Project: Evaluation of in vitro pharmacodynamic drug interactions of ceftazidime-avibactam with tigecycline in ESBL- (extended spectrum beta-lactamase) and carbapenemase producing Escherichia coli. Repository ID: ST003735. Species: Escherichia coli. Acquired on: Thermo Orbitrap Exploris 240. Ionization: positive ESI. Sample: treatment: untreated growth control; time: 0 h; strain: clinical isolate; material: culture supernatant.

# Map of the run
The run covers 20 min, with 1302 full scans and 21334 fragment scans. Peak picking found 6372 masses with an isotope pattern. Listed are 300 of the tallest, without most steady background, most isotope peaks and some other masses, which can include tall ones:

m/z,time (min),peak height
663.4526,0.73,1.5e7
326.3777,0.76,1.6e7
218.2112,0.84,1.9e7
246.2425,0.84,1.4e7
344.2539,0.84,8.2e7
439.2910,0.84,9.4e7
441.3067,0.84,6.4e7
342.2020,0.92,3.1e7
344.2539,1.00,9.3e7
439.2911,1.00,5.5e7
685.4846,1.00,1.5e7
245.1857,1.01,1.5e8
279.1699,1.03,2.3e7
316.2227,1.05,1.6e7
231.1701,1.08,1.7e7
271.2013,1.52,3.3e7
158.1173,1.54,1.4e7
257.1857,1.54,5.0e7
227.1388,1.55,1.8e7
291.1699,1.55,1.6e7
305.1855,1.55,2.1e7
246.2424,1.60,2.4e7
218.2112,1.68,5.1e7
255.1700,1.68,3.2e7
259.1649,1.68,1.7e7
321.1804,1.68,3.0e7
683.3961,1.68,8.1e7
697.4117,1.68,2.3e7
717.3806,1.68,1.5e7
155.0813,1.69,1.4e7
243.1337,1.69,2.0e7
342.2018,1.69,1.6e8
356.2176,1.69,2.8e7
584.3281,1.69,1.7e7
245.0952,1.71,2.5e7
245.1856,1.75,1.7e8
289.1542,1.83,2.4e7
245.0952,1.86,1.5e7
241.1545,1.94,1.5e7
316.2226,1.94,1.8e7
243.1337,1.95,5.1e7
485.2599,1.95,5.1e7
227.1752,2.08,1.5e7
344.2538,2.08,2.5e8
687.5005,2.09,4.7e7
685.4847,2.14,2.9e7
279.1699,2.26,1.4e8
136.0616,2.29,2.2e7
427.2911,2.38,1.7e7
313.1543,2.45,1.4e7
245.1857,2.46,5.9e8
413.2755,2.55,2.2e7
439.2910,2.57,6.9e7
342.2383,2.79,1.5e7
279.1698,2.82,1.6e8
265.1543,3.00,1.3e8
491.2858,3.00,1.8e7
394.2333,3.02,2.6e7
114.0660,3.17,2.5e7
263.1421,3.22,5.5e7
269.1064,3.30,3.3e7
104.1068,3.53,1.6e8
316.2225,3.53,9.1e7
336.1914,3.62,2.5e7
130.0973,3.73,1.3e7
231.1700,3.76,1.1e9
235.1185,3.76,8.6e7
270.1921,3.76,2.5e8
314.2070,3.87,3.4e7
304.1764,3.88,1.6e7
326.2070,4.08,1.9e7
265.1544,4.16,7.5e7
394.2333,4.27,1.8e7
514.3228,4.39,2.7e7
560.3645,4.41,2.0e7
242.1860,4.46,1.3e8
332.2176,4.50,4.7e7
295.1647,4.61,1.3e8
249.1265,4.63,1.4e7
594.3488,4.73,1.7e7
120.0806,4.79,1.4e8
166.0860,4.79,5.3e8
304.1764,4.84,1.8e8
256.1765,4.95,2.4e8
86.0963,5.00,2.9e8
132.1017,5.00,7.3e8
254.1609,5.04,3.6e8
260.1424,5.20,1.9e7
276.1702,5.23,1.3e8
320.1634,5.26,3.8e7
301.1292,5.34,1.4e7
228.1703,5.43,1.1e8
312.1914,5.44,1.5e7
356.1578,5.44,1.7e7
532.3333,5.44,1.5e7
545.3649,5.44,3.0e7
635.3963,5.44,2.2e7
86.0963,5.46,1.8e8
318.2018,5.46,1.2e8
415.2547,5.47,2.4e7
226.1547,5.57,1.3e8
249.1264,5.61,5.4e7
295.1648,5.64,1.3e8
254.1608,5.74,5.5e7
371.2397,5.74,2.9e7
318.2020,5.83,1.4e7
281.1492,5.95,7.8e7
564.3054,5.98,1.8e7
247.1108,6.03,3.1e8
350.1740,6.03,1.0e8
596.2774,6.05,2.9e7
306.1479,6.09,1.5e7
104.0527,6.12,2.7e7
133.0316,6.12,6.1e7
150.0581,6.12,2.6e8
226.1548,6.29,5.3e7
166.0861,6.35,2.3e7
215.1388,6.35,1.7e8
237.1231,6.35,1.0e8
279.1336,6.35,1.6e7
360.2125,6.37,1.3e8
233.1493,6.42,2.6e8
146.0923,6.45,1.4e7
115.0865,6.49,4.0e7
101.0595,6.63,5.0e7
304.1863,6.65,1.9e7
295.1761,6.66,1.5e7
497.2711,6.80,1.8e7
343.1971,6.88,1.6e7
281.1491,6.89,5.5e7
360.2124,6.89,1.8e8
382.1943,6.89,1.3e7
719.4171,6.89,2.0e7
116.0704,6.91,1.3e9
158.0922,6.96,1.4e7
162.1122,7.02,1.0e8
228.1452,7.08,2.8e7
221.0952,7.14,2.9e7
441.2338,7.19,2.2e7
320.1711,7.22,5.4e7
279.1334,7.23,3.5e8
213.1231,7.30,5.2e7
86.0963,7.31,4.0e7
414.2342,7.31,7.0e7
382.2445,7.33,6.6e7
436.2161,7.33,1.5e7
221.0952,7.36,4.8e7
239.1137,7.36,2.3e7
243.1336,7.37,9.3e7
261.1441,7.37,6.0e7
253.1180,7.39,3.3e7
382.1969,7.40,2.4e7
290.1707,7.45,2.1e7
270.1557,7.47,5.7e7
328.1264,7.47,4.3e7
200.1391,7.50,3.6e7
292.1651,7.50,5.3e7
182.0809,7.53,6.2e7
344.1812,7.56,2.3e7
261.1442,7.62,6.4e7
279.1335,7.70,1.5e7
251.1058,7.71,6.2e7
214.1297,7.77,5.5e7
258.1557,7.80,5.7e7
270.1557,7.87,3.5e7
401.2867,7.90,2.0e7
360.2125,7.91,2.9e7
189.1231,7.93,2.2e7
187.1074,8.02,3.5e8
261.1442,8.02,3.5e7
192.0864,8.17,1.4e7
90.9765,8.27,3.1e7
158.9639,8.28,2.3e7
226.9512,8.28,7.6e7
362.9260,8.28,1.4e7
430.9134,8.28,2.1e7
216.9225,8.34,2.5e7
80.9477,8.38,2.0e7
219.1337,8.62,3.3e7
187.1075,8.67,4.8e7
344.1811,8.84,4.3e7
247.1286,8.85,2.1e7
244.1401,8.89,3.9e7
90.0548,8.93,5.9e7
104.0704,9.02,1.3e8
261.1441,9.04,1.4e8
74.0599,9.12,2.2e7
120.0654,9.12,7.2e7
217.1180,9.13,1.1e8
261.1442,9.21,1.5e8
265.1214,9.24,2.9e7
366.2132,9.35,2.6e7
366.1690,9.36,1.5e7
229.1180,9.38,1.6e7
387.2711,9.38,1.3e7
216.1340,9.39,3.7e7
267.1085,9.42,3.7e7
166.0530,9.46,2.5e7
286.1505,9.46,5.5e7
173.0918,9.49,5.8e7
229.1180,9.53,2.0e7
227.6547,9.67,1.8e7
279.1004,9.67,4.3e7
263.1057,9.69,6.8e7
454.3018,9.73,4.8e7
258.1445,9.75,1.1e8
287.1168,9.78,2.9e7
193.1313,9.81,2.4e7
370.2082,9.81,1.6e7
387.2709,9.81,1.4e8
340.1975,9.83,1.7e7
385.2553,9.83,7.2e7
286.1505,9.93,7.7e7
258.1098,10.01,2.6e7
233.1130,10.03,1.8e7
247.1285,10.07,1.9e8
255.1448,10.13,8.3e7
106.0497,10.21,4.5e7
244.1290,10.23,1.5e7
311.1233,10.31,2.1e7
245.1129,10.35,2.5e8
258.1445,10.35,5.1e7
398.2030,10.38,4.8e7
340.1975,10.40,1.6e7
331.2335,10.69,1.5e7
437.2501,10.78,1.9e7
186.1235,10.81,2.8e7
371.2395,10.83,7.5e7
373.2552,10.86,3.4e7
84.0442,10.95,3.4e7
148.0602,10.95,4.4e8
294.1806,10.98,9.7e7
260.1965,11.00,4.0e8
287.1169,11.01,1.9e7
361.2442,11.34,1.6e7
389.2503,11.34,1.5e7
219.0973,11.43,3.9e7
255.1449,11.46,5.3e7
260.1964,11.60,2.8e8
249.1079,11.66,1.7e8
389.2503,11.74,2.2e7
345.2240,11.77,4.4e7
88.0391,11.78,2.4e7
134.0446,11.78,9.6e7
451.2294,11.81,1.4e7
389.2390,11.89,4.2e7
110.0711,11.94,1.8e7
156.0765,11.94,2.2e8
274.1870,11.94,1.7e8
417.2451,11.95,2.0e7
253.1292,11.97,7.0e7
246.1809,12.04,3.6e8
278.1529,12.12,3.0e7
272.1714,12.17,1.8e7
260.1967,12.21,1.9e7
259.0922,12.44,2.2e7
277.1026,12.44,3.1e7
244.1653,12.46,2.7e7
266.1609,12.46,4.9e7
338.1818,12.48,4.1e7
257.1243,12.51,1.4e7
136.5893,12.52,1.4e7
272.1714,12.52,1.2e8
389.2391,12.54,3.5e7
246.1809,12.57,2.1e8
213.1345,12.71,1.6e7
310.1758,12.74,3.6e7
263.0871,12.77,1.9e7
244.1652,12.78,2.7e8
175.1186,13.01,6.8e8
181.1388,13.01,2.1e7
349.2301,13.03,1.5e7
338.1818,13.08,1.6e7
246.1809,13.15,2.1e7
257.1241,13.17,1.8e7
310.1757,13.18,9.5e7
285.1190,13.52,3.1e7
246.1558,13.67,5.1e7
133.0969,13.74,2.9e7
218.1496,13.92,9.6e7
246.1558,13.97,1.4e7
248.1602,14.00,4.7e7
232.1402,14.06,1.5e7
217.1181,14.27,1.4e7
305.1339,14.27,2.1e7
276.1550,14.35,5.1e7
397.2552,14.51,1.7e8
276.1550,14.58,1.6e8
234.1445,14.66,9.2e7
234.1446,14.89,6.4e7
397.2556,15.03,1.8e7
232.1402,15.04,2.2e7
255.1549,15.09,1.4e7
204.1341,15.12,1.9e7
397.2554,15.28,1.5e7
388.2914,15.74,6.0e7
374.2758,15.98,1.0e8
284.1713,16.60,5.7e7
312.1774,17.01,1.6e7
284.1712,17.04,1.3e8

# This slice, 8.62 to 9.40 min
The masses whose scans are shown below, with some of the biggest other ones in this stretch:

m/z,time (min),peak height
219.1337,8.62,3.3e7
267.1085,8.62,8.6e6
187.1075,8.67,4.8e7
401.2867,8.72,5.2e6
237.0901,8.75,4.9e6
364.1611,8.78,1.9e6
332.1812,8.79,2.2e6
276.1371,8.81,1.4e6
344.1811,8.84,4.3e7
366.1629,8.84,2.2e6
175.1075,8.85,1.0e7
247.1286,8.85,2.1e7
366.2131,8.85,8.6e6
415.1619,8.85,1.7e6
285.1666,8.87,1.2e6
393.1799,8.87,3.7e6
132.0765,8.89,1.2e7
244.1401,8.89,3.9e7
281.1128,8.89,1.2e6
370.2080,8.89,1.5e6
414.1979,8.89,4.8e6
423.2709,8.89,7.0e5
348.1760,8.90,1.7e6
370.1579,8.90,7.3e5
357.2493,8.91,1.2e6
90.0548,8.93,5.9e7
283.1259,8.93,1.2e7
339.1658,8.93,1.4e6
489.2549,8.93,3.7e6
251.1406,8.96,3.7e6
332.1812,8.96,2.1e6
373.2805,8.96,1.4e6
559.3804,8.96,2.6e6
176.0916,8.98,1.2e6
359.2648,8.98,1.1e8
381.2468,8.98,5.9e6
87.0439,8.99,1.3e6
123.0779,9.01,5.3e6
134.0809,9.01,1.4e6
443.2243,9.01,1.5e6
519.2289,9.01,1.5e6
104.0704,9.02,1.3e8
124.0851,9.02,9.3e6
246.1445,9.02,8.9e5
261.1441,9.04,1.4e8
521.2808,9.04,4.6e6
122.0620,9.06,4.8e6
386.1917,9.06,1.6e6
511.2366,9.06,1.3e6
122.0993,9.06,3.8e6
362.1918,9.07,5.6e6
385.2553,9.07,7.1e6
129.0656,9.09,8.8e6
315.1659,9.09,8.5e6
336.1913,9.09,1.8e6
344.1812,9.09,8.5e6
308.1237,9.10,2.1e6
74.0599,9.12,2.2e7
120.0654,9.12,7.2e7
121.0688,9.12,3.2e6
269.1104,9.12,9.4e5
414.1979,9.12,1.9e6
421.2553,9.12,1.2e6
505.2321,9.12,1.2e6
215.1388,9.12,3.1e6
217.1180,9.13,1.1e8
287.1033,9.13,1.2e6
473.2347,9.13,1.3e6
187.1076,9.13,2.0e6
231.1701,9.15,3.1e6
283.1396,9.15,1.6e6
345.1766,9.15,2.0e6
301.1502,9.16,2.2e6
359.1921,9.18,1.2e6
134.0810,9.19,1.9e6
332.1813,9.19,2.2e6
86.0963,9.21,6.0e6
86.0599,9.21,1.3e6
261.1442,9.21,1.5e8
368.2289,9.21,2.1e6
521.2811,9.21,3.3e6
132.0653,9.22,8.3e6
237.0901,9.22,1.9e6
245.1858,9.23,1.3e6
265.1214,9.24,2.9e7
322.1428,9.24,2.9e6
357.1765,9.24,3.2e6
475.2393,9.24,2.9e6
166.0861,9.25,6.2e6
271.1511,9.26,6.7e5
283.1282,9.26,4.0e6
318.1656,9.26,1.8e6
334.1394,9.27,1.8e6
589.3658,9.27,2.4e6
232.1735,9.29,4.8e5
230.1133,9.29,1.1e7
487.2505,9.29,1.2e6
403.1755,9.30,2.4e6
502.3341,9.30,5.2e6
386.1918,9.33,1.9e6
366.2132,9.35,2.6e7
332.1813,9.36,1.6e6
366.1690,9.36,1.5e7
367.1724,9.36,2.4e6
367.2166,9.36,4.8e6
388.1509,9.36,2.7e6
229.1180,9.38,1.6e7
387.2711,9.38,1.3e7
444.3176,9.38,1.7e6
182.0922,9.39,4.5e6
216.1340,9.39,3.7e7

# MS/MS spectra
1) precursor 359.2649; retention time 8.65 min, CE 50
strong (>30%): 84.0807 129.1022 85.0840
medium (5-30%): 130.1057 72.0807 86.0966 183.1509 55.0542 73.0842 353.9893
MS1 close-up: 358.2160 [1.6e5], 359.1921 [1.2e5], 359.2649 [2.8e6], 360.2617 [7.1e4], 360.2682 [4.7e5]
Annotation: Ion C17H35N4O4+, likely [M+H]+ of C17H34N4O4; structure open.
Peaks:
- 129.1022 C6H13N2O+
- 86.0966 C5H12N+
- 84.0807 C5H10N+
- 72.0807 C4H10N+
- 55.0542 C4H7+

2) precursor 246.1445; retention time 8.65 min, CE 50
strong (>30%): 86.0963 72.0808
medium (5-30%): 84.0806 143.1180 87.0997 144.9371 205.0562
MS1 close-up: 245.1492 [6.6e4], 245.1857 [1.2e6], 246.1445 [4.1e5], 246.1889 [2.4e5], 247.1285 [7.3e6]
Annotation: Ion C10H20N3O4+, likely [M+H]+ of C10H19N3O4; structure open.
Peaks:
- 143.1180 C7H15N2O+
- 86.0963 C5H12N+
- 84.0806 C5H10N+
- 72.0808 C4H10N+

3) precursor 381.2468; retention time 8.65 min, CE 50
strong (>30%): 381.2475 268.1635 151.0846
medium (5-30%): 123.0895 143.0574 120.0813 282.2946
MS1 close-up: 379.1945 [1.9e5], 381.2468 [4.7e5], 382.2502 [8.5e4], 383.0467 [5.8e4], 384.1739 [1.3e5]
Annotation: Appears at about the same time as scan 1, and the two masses fit one molecule, C17H34N4O4, as [M+H]+ there and [M+Na]+ here. The ion is then C17H34N4NaO4+.
Chance of each structure for C17H34N4O4 [M+Na]+:
- Lys-Val-Ile, CCC(C)C(NC(=O)C(NC(=O)C(N)CCCCN)C(C)C)C(=O)O 0.06
- Lys-Val-Leu, CC(C)CC(NC(=O)C(NC(=O)C(N)CCCCN)C(C)C)C(=O)O 0.05
- other 0.89
Peaks:
- 381.2475 C17H34N4NaO4+ precursor
- 268.1635 C11H23N3NaO3+
- 151.0846 C6H12N2NaO+
- 123.0895 C5H12N2Na+
- 120.0813 C8H10N+

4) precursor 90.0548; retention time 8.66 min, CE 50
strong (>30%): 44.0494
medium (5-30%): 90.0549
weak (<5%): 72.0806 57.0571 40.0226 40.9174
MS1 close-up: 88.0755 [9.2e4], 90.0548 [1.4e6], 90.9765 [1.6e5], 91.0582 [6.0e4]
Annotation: Ion C3H8NO2+, likely [M+H]+ of C3H7NO2; structure open.
Chance of each structure for C3H7NO2 [M+H]+:
- Alanine, CC(N)C(=O)O 0.28
- Sarcosine, CNCC(=O)O 0.15
- other 0.57
Peaks:
- 90.0549 C3H8NO2+ precursor
- 44.0494 C2H6N+ loss of CH2O2

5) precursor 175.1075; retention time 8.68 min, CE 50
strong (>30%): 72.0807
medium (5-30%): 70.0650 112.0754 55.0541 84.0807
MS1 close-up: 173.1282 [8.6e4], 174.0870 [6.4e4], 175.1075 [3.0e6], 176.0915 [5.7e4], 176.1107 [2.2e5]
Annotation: Ion C7H15N2O3+, likely [M+H]+ of C7H14N2O3; structure open. Class: Carboxylic acids and derivatives.
Chance of each structure for C7H14N2O3 [M+H]+:
- Gly-Val, CC(C)C(NC(=O)CN)C(=O)O 0.11
- other 0.89
Peaks:
- 112.0754 C6H10NO+ loss of CH5NO2
- 84.0807 C5H10N+ loss of C2H5NO3
- 72.0807 C4H10N+
- 70.0650 C4H8N+
- 55.0541 C4H7+

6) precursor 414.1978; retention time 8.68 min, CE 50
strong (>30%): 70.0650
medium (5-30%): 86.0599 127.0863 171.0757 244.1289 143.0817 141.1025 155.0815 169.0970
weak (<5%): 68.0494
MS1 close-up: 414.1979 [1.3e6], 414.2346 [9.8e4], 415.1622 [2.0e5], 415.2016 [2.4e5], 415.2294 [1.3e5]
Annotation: Ion C17H28N5O7+, likely [M+H]+ of C17H27N5O7; structure open. Class: Polypeptides.
Peaks:
- 244.1289 C10H18N3O4+
- 171.0757 C7H11N2O3+
- 169.0970 C8H13N2O2+
- 155.0815 C7H11N2O2+
- 143.0817 C6H11N2O2+
- 141.1025 C7H13N2O+
- 127.0863 C6H11N2O+
- 86.0599 C4H8NO+
- 70.0650 C4H8N+
- 68.0494 C4H6N+

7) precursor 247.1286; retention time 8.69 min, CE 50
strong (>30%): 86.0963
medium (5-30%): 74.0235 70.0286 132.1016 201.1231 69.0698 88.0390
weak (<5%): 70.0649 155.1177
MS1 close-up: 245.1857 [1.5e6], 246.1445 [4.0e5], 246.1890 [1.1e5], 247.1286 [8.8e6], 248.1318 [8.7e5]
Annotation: Ion C10H19N2O5+, likely [M+H]+ of C10H18N2O5; structure open.
Chance of each structure for C10H18N2O5 [M+H]+:
- beta-Aspartylleucine, CC(C)CC(NC(=O)CC(N)C(=O)O)C(=O)O 0.43
- Asp-Ile, CCC(C)C(NC(=O)C(N)CC(=O)O)C(=O)O 0.03
- other 0.54
Peaks:
- 201.1231 C9H17N2O3+ loss of CH2O2
- 132.1016 C6H14NO2+
- 88.0390 C3H6NO2+
- 86.0963 C5H12N+
- 74.0235 C2H4NO2+
- 70.0649 C4H8N+
- 70.0286 C3H4NO+
- 69.0698 C5H9+

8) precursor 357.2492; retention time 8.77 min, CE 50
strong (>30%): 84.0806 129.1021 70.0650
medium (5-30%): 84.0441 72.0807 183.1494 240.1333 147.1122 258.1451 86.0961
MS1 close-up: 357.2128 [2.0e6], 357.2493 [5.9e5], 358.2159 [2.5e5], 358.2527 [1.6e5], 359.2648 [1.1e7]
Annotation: Ion C17H33N4O4+, likely [M+H]+ of C17H32N4O4; structure open.
Peaks:
- 258.1451 C11H20N3O4+ loss of C6H13N
- 240.1333 C11H18N3O3+
- 183.1494 C10H19N2O+
- 147.1122 C6H15N2O2+
- 129.1021 C6H13N2O+
- 86.0961 C5H12N+
- 84.0806 C5H10N+
- 84.0441 C4H6NO+
- 72.0807 C4H10N+
- 70.0650 C4H8N+

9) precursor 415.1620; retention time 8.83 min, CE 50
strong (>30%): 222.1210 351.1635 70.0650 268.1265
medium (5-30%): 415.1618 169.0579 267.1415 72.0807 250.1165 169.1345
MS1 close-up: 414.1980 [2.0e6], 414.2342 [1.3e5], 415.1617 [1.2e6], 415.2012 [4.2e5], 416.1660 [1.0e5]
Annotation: Ion C15H28N4NaO6S+, likely [M+Na]+ of C15H28N4O6S; structure open. Class: Polypeptides.
Peaks:
- 415.1618 C15H28N4NaO6S+ precursor
- 351.1635 C14H24N4NaO5+ loss of CH4OS
- 268.1265 C10H19N3NaO4+
- 267.1415 C10H20N4NaO3+
- 250.1165 C10H17N3NaO3+
- 222.1210 C9H17N3NaO2+
- 169.0579 C5H10N2NaO3+
- 72.0807 C4H10N+
- 70.0650 C4H8N+

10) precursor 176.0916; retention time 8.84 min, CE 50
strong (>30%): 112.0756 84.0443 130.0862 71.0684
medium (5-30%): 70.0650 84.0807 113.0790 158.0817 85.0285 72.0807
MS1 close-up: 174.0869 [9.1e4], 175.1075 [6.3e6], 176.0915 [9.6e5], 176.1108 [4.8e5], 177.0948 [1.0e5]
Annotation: C7H13NO4, [M+H]+: CCNC(CCC(=O)O)C(=O)O or an isomer (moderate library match).
Peaks:
- 158.0817 C7H12NO3+ loss of H2O
- 130.0862 C6H12NO2+ loss of CH2O2
- 112.0756 C6H10NO+ loss of CH2O2 + H2O
- 85.0285 C4H5O2+ loss of C3H9NO2
- 84.0807 C5H10N+ loss of C2H4O4
- 84.0443 C4H6NO+ loss of C3H8O3

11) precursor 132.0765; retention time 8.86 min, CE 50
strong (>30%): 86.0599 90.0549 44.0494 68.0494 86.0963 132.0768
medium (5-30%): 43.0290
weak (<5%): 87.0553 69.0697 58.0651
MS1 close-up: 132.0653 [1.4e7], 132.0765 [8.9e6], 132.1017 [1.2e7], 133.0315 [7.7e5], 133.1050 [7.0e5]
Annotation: Level 3: C4H9N3O2 | [M+H]+ | Creatine or isomer | CN(CC(=O)O)C(=N)N. (Organic acids and derivatives > Carboxylic acids and derivatives).
Peaks:
- 132.0768 C4H10N3O2+ precursor
- 90.0549 C3H8NO2+ loss of CH2N2
- 87.0553 C3H7N2O+ loss of CH3NO
- 58.0651 C3H8N+ loss of CH2N2O2

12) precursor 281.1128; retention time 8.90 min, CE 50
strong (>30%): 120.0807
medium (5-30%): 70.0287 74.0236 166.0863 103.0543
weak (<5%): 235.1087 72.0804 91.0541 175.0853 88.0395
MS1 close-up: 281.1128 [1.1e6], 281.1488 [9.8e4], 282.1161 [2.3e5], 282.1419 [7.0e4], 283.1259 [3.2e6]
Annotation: Level 3: C13H16N2O5 | [M+H]+ | Asp-Phe or isomer | C(Cc1ccccc1)(N=C(O)C(N)CC(=O)O)C(=O)O.
Peaks:
- 166.0863 C9H12NO2+
- 120.0807 C8H10N+
- 103.0543 C8H7+
- 91.0541 C7H7+
- 88.0395 C3H6NO2+
- 70.0287 C3H4NO+

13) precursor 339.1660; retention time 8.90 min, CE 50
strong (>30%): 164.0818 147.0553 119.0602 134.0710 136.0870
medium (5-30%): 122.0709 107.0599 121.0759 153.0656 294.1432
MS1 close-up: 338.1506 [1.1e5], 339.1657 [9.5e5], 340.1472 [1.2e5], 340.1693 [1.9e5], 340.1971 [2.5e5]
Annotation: Ion C15H23N4O5+, likely [M+H]+ of C15H22N4O5; structure open.
Peaks:
- 164.0818 C8H10N3O+
- 153.0656 C7H9N2O2+
- 147.0553 C8H7N2O+
- 136.0870 C7H10N3+
- 134.0710 C7H8N3+
- 122.0709 C6H8N3+
- 121.0759 C7H9N2+
- 119.0602 C7H7N2+
- 107.0599 C6H7N2+

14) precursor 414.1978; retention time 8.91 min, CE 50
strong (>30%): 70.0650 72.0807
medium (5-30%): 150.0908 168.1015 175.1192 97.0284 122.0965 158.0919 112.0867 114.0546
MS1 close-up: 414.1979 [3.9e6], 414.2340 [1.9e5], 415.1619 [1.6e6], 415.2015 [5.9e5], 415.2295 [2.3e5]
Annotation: Ion C17H28N5O7+, likely [M+H]+ of C17H27N5O7; structure open. Class: Polypeptides. This scan alone may not settle the call.
Peaks:
- 175.1192 C6H15N4O2+
- 168.1015 C9H14NO2+
- 158.0919 C6H12N3O2+
- 150.0908 C9H12NO+
- 122.0965 C8H12N+
- 114.0546 C5H8NO2+
- 112.0867 C5H10N3+
- 97.0284 C5H5O2+
- 72.0807 C4H10N+
- 70.0650 C4H8N+

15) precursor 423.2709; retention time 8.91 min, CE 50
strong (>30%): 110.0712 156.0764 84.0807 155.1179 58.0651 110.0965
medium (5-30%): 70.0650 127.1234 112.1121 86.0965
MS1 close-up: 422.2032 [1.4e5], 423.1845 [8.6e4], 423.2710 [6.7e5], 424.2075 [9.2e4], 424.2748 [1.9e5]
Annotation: Fragments with one fitting formula: 156.0764 C6H10N3O2+, 155.1179 C8H15N2O+, 112.1121 C7H14N+, 110.0965 C7H12N+, 110.0712 C5H8N3+, 86.0965 C5H12N+, 84.0807 C5H10N+, 70.0650 C4H8N+, 58.0651 C3H8N+. Commonly read as 110.0712 (histidine immonium), 84.0807 (lysine or pipecolate immonium), 70.0650 (proline immonium), though other structures fit.

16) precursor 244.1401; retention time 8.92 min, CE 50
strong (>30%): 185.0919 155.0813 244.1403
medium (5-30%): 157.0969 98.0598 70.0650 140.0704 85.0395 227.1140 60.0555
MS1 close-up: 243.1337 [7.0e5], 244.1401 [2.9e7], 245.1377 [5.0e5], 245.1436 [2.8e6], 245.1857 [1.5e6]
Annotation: Ion C9H18N5O3+, likely [M+H]+ of C9H17N5O3; structure open. Class: Carboxylic acids and derivatives.
Peaks:
- 244.1403 C9H18N5O3+ precursor
- 227.1140 C9H15N4O3+ loss of NH3
- 185.0919 C8H13N2O3+ loss of CH5N3
- 157.0969 C7H13N2O2+ loss of C2H5N3O
- 155.0813 C7H11N2O2+ loss of C2H7N3O
- 140.0704 C7H10NO2+
- 98.0598 C5H8NO+
- 85.0395 C3H5N2O+
- 70.0650 C4H8N+

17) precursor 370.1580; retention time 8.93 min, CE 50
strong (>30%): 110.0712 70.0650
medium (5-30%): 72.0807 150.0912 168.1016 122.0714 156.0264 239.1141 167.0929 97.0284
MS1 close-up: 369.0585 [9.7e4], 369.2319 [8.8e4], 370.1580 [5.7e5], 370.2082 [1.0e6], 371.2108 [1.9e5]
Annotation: [M+Na]+ of C14H25N3O7; a weak lead is Thr-Ile-Asp, CCC(C)C(NC(=O)C(N)C(C)O)C(=O)NC(CC(=O)O)C(=O)O or something close to it. Another ion of the same compound would help confirm this. The spectrum may be mixed.
Peaks:
- 239.1141 C12H17NO4+•
- 168.1016 C9H14NO2+
- 156.0264 C4H7NNaO4+
- 150.0912 C9H12NO+
- 122.0714 C6H8N3+
- 110.0712 C5H8N3+
- 97.0284 C5H5O2+
- 72.0807 C4H10N+
- 70.0650 C4H8N+

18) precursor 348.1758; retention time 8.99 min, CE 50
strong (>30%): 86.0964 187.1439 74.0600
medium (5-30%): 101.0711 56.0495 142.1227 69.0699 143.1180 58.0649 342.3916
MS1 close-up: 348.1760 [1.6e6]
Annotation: Comes out with scan 17, and together they fit one molecule, C14H25N3O7, as [M+Na]+ there and [M+H]+ here. [M+H]+ of C14H25N3O7; a weak lead is Thr-Ile-Asp, CCC(C)C(NC(=O)C(N)C(C)O)C(=O)NC(CC(=O)O)C(=O)O or something close to it. Class: Polypeptides.
Peaks:
- 187.1439 C9H19N2O2+
- 143.1180 C7H15N2O+
- 142.1227 C8H16NO+
- 101.0711 C4H9N2O+
- 86.0964 C5H12N+
- 74.0600 C3H8NO+
- 69.0699 C5H9+
- 58.0649 C3H8N+
- 56.0495 C3H6N+

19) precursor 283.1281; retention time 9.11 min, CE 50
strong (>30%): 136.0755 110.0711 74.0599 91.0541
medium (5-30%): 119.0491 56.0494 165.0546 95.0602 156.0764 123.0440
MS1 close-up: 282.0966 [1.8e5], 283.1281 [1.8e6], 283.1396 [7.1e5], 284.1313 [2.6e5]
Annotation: Likely Thr-Tyr, CC(O)C(N)C(=O)NC(Cc1ccc(O)cc1)C(=O)O or a close isomer (C13H18N2O5, [M+H]+). Class: Carboxylic acids and derivatives.
Peaks:
- 165.0546 C9H9O3+
- 136.0755 C8H10NO+
- 123.0440 C7H7O2+
- 119.0491 C8H7O+
- 95.0602 C5H7N2+
- 91.0541 C7H7+
- 74.0599 C3H8NO+
- 56.0494 C3H6N+

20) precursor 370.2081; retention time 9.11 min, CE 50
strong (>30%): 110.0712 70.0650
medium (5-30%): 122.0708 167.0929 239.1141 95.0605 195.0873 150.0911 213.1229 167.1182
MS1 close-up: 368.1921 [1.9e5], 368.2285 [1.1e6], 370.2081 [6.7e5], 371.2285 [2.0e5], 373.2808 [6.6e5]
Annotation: [M+H]+ of C16H27N5O5; a weak lead is CCC(C)C(N)C(=O)NC(Cc1cnc[nH]1)C(=O)NC(C(=O)O)C(C)O or something close to it. Class: Polypeptides.
Peaks:
- 239.1141 C10H15N4O3+
- 213.1229 C10H17N2O3+
- 195.0873 C8H11N4O2+
- 167.1182 C9H15N2O+
- 167.0929 C7H11N4O+
- 150.0911 C9H12NO+
- 122.0708 C6H8N3+
- 110.0712 C5H8N3+
- 95.0605 C5H7N2+
- 70.0650 C4H8N+

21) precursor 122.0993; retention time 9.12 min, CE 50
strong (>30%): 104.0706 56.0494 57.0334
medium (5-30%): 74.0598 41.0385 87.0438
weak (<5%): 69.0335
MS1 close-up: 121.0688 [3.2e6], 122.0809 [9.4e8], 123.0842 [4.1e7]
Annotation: No confident match or formula. The spectrum may be mixed.

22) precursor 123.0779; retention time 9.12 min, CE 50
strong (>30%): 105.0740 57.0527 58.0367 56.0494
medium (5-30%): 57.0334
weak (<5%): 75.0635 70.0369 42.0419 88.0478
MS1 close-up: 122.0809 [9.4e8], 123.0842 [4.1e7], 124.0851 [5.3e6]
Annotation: Fragments with one fitting formula: 57.0334 C3H5O+, 56.0494 C3H6N+. The spectrum may be mixed.

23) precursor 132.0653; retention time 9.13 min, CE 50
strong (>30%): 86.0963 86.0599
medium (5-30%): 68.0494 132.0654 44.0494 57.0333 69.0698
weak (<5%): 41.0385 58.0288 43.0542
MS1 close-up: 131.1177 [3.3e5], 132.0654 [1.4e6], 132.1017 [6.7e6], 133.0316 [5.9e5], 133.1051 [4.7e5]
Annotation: Composition C5H10NO3+; not identified further. The spectrum may be mixed.

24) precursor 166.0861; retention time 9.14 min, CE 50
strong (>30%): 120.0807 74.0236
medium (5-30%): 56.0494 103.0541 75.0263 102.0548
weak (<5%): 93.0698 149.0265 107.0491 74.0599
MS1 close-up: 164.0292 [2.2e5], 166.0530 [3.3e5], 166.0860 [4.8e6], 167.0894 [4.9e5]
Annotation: Composition C9H12NO2+; not identified further. Class: Carboxylic acids and derivatives. This scan alone may not settle the call.
Peaks:
- 120.0807 C8H10N+ loss of CH2O2
- 103.0541 C8H7+ loss of CH5NO2
- 102.0548 C4H8NO2+ loss of C5H4
- 74.0236 C2H4NO2+ loss of C7H8
- 56.0494 C3H6N+

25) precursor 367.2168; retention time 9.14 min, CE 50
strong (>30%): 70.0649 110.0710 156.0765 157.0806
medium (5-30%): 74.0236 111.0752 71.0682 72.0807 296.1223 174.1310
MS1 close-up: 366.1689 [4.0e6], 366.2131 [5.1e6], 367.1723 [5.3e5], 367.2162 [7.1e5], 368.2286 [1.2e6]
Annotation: Ion C17H28N5O4+, likely [M+H]+ of C17H27N5O4; structure open. The selected precursor is its M+1 isotope peak. The spectrum may be mixed.

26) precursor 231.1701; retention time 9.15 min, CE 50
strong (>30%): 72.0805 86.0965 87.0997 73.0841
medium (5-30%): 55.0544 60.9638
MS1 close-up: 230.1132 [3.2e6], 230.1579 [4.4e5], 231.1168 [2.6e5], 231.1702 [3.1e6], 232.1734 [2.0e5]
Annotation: Ion C11H23N2O3+, likely [M+H]+ of C11H22N2O3; structure open. Class: Carboxylic acids and derivatives.
Chance of each structure for C11H22N2O3 [M+H]+:
- Valylleucine, CC(C)CC(NC(=O)C(N)C(C)C)C(=O)O 0.13
- ValylIsoleucine, CCC(C)C(NC(=O)C(N)C(C)C)C(=O)O 0.09
- other 0.78
Peaks:
- 86.0965 C5H12N+
- 72.0805 C4H10N+
- 55.0544 C4H7+

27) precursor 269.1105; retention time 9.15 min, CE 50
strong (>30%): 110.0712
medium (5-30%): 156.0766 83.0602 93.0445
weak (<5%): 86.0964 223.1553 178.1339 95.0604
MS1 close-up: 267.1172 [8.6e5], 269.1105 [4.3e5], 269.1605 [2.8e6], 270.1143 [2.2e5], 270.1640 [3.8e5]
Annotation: Fragments with one fitting formula: 110.0712 C5H8N3+, 93.0445 C5H5N2+, 83.0602 C4H7N2+. Commonly read as 110.0712 (histidine immonium), though other structures fit. The spectrum may be mixed.

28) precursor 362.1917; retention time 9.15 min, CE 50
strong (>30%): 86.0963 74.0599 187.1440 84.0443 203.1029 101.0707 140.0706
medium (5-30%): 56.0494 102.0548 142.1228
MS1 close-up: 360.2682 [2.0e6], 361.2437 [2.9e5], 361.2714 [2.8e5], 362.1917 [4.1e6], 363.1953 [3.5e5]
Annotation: [M+H]+ of C15H27N3O7; a weak lead is Thr-Glu-Ile, CCC(C)C(NC(=O)C(CCC(=O)O)NC(=O)C(N)C(C)O)C(=O)O or something close to it.
Chance of each structure for C15H27N3O7 [M+H]+:
- Thr-Glu-Ile, CCC(C)C(NC(=O)C(CCC(=O)O)NC(=O)C(N)C(C)O)C(=O)O 0.17
- Thr-Ile-Glu, CCC(C)C(NC(=O)C(N)C(C)O)C(=O)NC(CCC(=O)O)C(=O)O 0.03
- other 0.80
Peaks:
- 203.1029 C8H15N2O4+
- 187.1440 C9H19N2O2+
- 142.1228 C8H16NO+
- 140.0706 C7H10NO2+
- 102.0548 C4H8NO2+
- 101.0707 C4H9N2O+
- 86.0963 C5H12N+
- 84.0443 C4H6NO+
- 74.0599 C3H8NO+
- 56.0494 C3H6N+

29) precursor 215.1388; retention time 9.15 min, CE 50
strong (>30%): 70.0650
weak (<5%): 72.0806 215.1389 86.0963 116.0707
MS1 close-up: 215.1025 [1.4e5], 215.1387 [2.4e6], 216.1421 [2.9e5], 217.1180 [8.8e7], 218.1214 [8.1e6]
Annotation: Likely H-Pro-Val-OH, CC(C)C(NC(=O)C1CCCN1)C(=O)O or a close isomer (C10H18N2O3, [M+H]+).
Peaks:
- 215.1389 C10H19N2O3+ precursor
- 70.0650 C4H8N+

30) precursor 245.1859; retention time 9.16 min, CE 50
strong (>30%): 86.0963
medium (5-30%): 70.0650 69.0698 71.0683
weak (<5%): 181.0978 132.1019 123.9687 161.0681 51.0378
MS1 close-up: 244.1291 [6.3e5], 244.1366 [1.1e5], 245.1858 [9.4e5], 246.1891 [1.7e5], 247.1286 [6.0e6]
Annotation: [M+H]+ of C12H24N2O3; a weak lead is H-Leu-Ile-OH, CCC(C)C(NC(=O)C(N)CC(C)C)C(=O)O or something close to it. Class: Carboxylic acids and derivatives.
Peaks:
- 86.0963 C5H12N+
- 70.0650 C4H8N+
- 69.0698 C5H9+

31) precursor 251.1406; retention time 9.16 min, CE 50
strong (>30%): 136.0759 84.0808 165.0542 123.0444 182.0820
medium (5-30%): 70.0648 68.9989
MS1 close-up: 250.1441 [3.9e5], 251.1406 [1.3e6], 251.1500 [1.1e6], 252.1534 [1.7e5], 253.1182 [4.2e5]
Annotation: Fragments with one fitting formula: 136.0759 C8H10NO+, 123.0444 C7H7O2+, 84.0808 C5H10N+, 70.0648 C4H8N+. Commonly read as 136.0759 (tyrosine immonium), 84.0808 (lysine or pipecolate immonium), 70.0648 (proline immonium), though other structures fit.

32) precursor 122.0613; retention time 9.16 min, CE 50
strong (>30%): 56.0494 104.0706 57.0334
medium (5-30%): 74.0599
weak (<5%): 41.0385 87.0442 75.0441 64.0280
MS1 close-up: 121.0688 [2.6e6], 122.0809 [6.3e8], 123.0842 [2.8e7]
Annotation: Fragments with one fitting formula: 74.0599 C3H8NO+, 56.0494 C3H6N+. The spectrum may be mixed.

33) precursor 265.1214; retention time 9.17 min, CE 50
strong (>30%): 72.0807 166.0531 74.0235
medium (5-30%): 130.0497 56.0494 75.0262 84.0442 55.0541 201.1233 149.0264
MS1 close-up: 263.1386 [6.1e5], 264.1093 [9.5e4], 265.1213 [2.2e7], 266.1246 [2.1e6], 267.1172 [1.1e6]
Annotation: [M+H]+ of C10H20N2O4S; a weak lead is CC(C)C(N)C(=O)NC(CC[S+](C)[O-])C(=O)O or something close to it. Class: Carboxylic acids and derivatives.
Peaks:
- 201.1233 C9H17N2O3+ loss of CH4OS
- 166.0531 C5H12NO3S+ loss of C5H9NO
- 149.0264 C5H9O3S+
- 130.0497 C5H8NO3+
- 84.0442 C4H6NO+
- 74.0235 C2H4NO2+
- 72.0807 C4H10N+
- 56.0494 C3H6N+
- 55.0541 C4H7+

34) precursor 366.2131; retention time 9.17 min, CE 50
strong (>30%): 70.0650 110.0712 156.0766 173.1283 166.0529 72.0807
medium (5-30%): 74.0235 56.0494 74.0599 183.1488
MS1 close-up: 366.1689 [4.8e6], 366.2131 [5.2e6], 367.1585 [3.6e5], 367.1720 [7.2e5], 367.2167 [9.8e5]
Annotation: [M+H]+ of C17H27N5O4; a weak lead is CCC(C)C(NC(=O)C1CCCN1)C(=O)NC(Cc1cnc[nH]1)C(=O)O or something close to it.
Chance of each structure for C17H27N5O4 [M+H]+:
- CCC(C)C(NC(=O)C1CCCN1)C(=O)NC(Cc1cnc[nH]1)C(=O)O 0.18
- CC(C)CC(NC(=O)C1CCCN1)C(=O)NC(Cc1cnc[nH]1)C(=O)O 0.08
- other 0.74
Peaks:
- 183.1488 C10H19N2O+
- 173.1283 C8H17N2O2+
- 166.0529 C11H6N2+•
- 156.0766 C6H10N3O2+
- 110.0712 C5H8N3+
- 74.0599 C3H8NO+
- 74.0235 C2H4NO2+
- 72.0807 C4H10N+
- 70.0650 C4H8N+
- 56.0494 C3H6N+

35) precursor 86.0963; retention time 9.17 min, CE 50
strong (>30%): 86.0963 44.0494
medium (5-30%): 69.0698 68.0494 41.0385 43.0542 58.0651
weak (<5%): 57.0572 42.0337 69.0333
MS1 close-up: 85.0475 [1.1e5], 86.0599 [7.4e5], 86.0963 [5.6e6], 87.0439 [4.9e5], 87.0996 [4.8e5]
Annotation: Ion C5H12N+, likely [M+H]+ of C5H11N; structure open.
Chance of each structure for C5H11N [M+H]+:
- pentan-2-imine, CCCC(C)=N 0.13
- 2-methylbutan-1-imine, CCC(C)C=N 0.03
- other 0.84
Peaks:
- 86.0963 C5H12N+ precursor
- 69.0698 C5H9+ loss of NH3
- 58.0651 C3H8N+ loss of C2H4
- 44.0494 C2H6N+ loss of C3H6
- 43.0542 C3H7+ loss of C2H5N
- 42.0337 C2H4N+ loss of C3H8
- 41.0385 C3H5+ loss of C2H7N

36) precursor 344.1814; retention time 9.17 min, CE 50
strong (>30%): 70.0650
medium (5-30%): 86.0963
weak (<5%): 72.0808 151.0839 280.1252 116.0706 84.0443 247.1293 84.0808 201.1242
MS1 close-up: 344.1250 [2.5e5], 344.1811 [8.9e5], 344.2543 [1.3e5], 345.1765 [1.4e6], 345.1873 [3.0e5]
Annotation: Likely Pro-Val-Glu, CC(C)C(NC(=O)C1CCCN1)C(=O)NC(CCC(=O)O)C(=O)O or a close isomer (C15H25N3O6, [M+H]+).
Peaks:
- 86.0963 C5H12N+
- 72.0808 C4H10N+
- 70.0650 C4H8N+

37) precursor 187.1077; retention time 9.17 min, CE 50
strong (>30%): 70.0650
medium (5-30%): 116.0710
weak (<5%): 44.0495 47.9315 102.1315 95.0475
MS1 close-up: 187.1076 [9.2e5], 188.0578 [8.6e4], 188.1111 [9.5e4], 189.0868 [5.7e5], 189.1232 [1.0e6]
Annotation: [M+H]+ of C8H14N2O3; a weak lead is Alanyl-proline, CC(N)C(=O)N1CCCC1C(=O)O or something close to it. Class: Carboxylic acids and derivatives.
Peaks:
- 116.0710 C5H10NO2+ loss of C3H5NO
- 70.0650 C4H8N+
- 44.0495 C2H6N+

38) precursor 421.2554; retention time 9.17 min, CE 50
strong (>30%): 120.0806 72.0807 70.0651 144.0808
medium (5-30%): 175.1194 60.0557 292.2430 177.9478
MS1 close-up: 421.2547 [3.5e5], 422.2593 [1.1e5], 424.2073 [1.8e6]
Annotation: [M+H]+ of C20H32N6O4; a weak lead is Val-Phe-Arg, CC(C)C(N)C(=O)NC(Cc1ccccc1)C(=O)NC(CCCN=C(N)N)C(=O)O or something close to it. Class: Polypeptides.
Peaks:
- 175.1194 C6H15N4O2+
- 144.0808 C10H10N+
- 120.0806 C8H10N+
- 72.0807 C4H10N+
- 70.0651 C4H8N+

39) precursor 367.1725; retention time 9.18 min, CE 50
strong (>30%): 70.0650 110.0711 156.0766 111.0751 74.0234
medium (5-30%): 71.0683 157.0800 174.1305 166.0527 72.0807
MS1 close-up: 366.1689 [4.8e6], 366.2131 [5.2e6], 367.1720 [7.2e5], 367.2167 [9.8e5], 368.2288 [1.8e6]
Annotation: Ion C14H28N3O6S+, likely [M+H]+ of C14H27N3O6S; structure open. The selected precursor is its M+1 isotope peak. The spectrum may be mixed.

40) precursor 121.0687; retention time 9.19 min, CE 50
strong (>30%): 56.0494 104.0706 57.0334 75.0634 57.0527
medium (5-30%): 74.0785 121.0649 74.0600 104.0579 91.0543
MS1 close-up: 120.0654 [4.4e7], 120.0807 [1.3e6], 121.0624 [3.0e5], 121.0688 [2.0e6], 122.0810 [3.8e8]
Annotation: Composition C4H10NO3+; not identified further. The selected precursor is its M+1 isotope peak.

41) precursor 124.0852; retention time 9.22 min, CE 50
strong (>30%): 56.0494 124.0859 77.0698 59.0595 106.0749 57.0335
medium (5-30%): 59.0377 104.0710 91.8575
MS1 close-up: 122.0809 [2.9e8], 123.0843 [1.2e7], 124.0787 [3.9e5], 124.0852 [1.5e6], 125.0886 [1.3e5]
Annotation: Neutral losses: H2O to 106.0749. Fragments with one fitting formula: 56.0494 C3H6N+.

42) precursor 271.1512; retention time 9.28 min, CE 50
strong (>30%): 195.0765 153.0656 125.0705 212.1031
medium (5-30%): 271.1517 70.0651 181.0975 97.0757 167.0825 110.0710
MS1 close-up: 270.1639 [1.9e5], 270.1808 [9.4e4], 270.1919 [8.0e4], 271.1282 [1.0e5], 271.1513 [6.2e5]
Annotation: Ion C10H19N6O3+, likely [M+H]+ of C10H18N6O3; structure open. Class: Carboxylic acids and derivatives.
Peaks:
- 271.1517 C10H19N6O3+ precursor
- 212.1031 C9H14N3O3+ loss of CH5N3
- 153.0656 C7H9N2O2+
- 125.0705 C6H9N2O+
- 110.0710 C5H8N3+
- 97.0757 C5H9N2+
- 70.0651 C4H8N+

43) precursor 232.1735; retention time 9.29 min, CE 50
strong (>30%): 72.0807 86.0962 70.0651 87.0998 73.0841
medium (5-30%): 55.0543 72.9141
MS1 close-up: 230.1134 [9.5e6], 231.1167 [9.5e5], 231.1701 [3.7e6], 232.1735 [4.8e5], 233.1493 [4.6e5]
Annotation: [M+H]+ of C11H22N2O3; a weak lead is ValylIsoleucine, CCC(C)C(NC(=O)C(N)C(C)C)C(=O)O or something close to it. The selected precursor is its M+1 isotope peak.

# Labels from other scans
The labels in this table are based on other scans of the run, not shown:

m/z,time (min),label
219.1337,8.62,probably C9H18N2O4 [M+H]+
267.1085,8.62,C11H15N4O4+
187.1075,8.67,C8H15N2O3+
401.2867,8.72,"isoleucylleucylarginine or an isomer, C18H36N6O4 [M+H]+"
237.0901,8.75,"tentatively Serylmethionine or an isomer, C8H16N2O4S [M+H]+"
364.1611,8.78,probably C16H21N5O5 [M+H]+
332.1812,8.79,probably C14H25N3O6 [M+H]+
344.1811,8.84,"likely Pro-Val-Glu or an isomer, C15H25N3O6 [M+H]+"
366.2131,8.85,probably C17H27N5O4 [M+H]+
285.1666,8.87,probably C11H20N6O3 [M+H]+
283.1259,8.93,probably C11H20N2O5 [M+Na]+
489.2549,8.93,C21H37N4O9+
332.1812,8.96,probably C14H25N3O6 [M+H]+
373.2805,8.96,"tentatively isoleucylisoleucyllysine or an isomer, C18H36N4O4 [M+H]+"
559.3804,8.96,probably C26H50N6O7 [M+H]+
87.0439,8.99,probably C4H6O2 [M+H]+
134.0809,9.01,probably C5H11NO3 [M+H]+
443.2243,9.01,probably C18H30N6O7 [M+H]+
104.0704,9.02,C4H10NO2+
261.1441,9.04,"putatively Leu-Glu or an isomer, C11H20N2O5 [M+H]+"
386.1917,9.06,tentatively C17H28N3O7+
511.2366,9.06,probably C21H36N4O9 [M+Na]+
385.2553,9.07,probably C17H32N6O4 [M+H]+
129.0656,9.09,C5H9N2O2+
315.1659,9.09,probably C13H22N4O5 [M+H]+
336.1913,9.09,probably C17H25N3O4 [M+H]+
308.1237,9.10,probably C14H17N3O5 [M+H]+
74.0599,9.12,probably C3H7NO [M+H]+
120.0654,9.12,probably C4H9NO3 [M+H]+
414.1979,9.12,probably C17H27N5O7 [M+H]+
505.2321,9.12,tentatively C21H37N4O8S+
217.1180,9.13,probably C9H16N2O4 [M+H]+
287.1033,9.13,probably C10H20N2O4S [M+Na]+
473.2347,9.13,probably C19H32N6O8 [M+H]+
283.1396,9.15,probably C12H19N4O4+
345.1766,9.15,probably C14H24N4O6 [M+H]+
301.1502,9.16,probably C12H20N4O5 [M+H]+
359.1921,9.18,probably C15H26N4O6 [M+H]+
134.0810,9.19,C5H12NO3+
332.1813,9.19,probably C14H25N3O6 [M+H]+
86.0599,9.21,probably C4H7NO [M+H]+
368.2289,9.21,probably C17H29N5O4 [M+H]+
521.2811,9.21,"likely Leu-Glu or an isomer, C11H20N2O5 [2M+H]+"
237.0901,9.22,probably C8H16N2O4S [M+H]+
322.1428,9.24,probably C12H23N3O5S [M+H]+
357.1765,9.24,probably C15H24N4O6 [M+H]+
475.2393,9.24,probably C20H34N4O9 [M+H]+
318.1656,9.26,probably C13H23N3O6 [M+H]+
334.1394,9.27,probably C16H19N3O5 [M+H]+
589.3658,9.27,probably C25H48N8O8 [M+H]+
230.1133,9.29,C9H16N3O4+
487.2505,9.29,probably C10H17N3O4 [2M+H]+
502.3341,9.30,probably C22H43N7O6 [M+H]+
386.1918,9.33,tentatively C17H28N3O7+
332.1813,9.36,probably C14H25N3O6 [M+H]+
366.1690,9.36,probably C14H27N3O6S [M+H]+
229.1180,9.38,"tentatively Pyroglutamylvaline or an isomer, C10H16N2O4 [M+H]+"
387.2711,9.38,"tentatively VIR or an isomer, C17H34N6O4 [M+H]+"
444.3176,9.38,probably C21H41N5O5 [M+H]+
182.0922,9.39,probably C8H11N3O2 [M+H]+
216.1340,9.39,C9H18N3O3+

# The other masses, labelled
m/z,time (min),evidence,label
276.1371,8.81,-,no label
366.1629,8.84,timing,probably [M+Na]+ of the molecule that gives 344.1811 (likely Pro-Val-Glu or an isomer)
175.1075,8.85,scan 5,probably C7H14N2O3 [M+H]+
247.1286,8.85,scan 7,probably C10H18N2O5 [M+H]+
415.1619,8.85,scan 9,probably C15H28N4O6S [M+Na]+
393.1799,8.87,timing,probably [M+H]+ of the molecule that gives 415.1619 (C15H28N4O6S)
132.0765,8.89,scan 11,"tentatively Creatine or an isomer, C4H9N3O2 [M+H]+"
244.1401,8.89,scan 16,probably C9H17N5O3 [M+H]+
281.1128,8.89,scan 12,"tentatively Asp-Phe or an isomer, C13H16N2O5 [M+H]+"
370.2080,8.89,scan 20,"tentatively CCC(C)C(N)C(=O)NC(Cc1cnc[nH]1)C(=O)NC(C(=O)O)C(C)O or an isomer, C16H27N5O5 [M+H]+"
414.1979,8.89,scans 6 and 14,probably C17H27N5O7 [M+H]+
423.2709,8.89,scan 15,no label
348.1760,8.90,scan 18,"tentatively Thr-Ile-Asp or an isomer, C14H25N3O7 [M+H]+"
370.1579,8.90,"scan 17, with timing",probably [M+Na]+ of the molecule that gives 348.1760 (tentatively Thr-Ile-Asp or an isomer)
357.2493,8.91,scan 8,probably C17H32N4O4 [M+H]+
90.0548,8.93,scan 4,probably C3H7NO2 [M+H]+
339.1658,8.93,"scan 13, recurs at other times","probably C15H22N4O5 [M+H]+ (perhaps background, or a peak's tail)"
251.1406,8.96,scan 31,no label
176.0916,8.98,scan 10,"tentatively CCNC(CCC(=O)O)C(=O)O or an isomer, C7H13NO4 [M+H]+"
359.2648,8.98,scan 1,probably C17H34N4O4 [M+H]+
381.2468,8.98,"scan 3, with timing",probably [M+Na]+ of the molecule that gives 359.2648 (C17H34N4O4)
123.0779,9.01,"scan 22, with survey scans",probably an isotope peak of 122.0809
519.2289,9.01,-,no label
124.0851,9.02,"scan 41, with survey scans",probably an isotope peak of 122.0809
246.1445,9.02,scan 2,probably C10H19N3O4 [M+H]+
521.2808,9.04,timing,probably [2M+H]+ of the molecule that gives 261.1441 (putatively Leu-Glu or an isomer)
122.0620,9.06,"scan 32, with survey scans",probably an isotope peak of 120.0654
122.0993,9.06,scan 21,no label
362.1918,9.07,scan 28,"tentatively Thr-Glu-Ile or an isomer, C15H27N3O7 [M+H]+"
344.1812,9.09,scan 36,"likely Pro-Val-Glu or an isomer, C15H25N3O6 [M+H]+"
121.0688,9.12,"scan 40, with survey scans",probably an isotope peak of 120.0654
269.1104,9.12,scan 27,no label
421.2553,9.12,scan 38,"tentatively Val-Phe-Arg or an isomer, C20H32N6O4 [M+H]+"
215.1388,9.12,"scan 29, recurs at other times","likely H-Pro-Val-OH or an isomer, C10H18N2O3 [M+H]+ (perhaps background, or a peak's tail)"
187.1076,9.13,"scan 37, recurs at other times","tentatively Alanyl-proline or an isomer, C8H14N2O3 [M+H]+ (perhaps background, or a peak's tail)"
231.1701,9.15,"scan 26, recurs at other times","probably C11H22N2O3 [M+H]+ (perhaps background, or a peak's tail)"
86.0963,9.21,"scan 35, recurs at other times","probably C5H11N [M+H]+ (perhaps background, or a peak's tail)"
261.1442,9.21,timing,probably [M+H]+ of the molecule that gives 521.2811 (likely Leu-Glu or an isomer)
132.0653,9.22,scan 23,probably C5H10NO3+ (the spectrum may be mixed)
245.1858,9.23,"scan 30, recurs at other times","tentatively H-Leu-Ile-OH or an isomer, C12H24N2O3 [M+H]+ (perhaps background, or a peak's tail)"
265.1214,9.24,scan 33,"tentatively CC(C)C(N)C(=O)NC(CC[S+](C)[O-])C(=O)O or an isomer, C10H20N2O4S [M+H]+"
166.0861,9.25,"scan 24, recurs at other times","probably C9H12NO2+ (perhaps background, or a peak's tail)"
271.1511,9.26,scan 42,probably C10H18N6O3 [M+H]+
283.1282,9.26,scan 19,"likely Thr-Tyr or an isomer, C13H18N2O5 [M+H]+"
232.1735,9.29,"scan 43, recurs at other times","perhaps an isotope peak of C11H23N2O3+ (perhaps background, or a peak's tail)"
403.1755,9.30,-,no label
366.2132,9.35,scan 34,"tentatively CCC(C)C(NC(=O)C1CCCN1)C(=O)NC(Cc1cnc[nH]1)C(=O)O or an isomer, C17H27N5O4 [M+H]+"
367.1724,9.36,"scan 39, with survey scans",probably an isotope peak of 366.1690
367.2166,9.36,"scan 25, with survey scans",probably an isotope peak of 366.2132
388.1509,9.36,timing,probably [M+Na]+ of the molecule that gives 366.1690 (C14H27N3O6S)

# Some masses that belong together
- At 8.84 min, 2 masses probably come from one molecule, likely Pro-Val-Glu or an isomer (C15H25N3O6): 344.1811 [M+H]+ and 366.1629 [M+Na]+.
- At 8.85 min, 2 masses probably come from one molecule, C15H28N4O6S: 415.1619 [M+Na]+ and 393.1799 [M+H]+.
- At 8.90 min, 2 masses probably come from one molecule, tentatively Thr-Ile-Asp or an isomer (C14H25N3O7): 348.1760 [M+H]+ and 370.1579 [M+Na]+.
- At 8.98 min, 2 masses probably come from one molecule, C17H34N4O4: 359.2648 [M+H]+ and 381.2468 [M+Na]+.
- At 9.04 min, 2 masses probably come from one molecule, putatively Leu-Glu or an isomer (C11H20N2O5): 261.1441 [M+H]+ and 521.2808 [2M+H]+.
- At 9.21 min, 2 masses probably come from one molecule, likely Leu-Glu or an isomer (C11H20N2O5): 521.2811 [2M+H]+ and 261.1442 [M+H]+.
- At 9.36 min, 2 masses probably come from one molecule, C14H27N3O6S: 366.1690 [M+H]+ and 388.1509 [M+Na]+.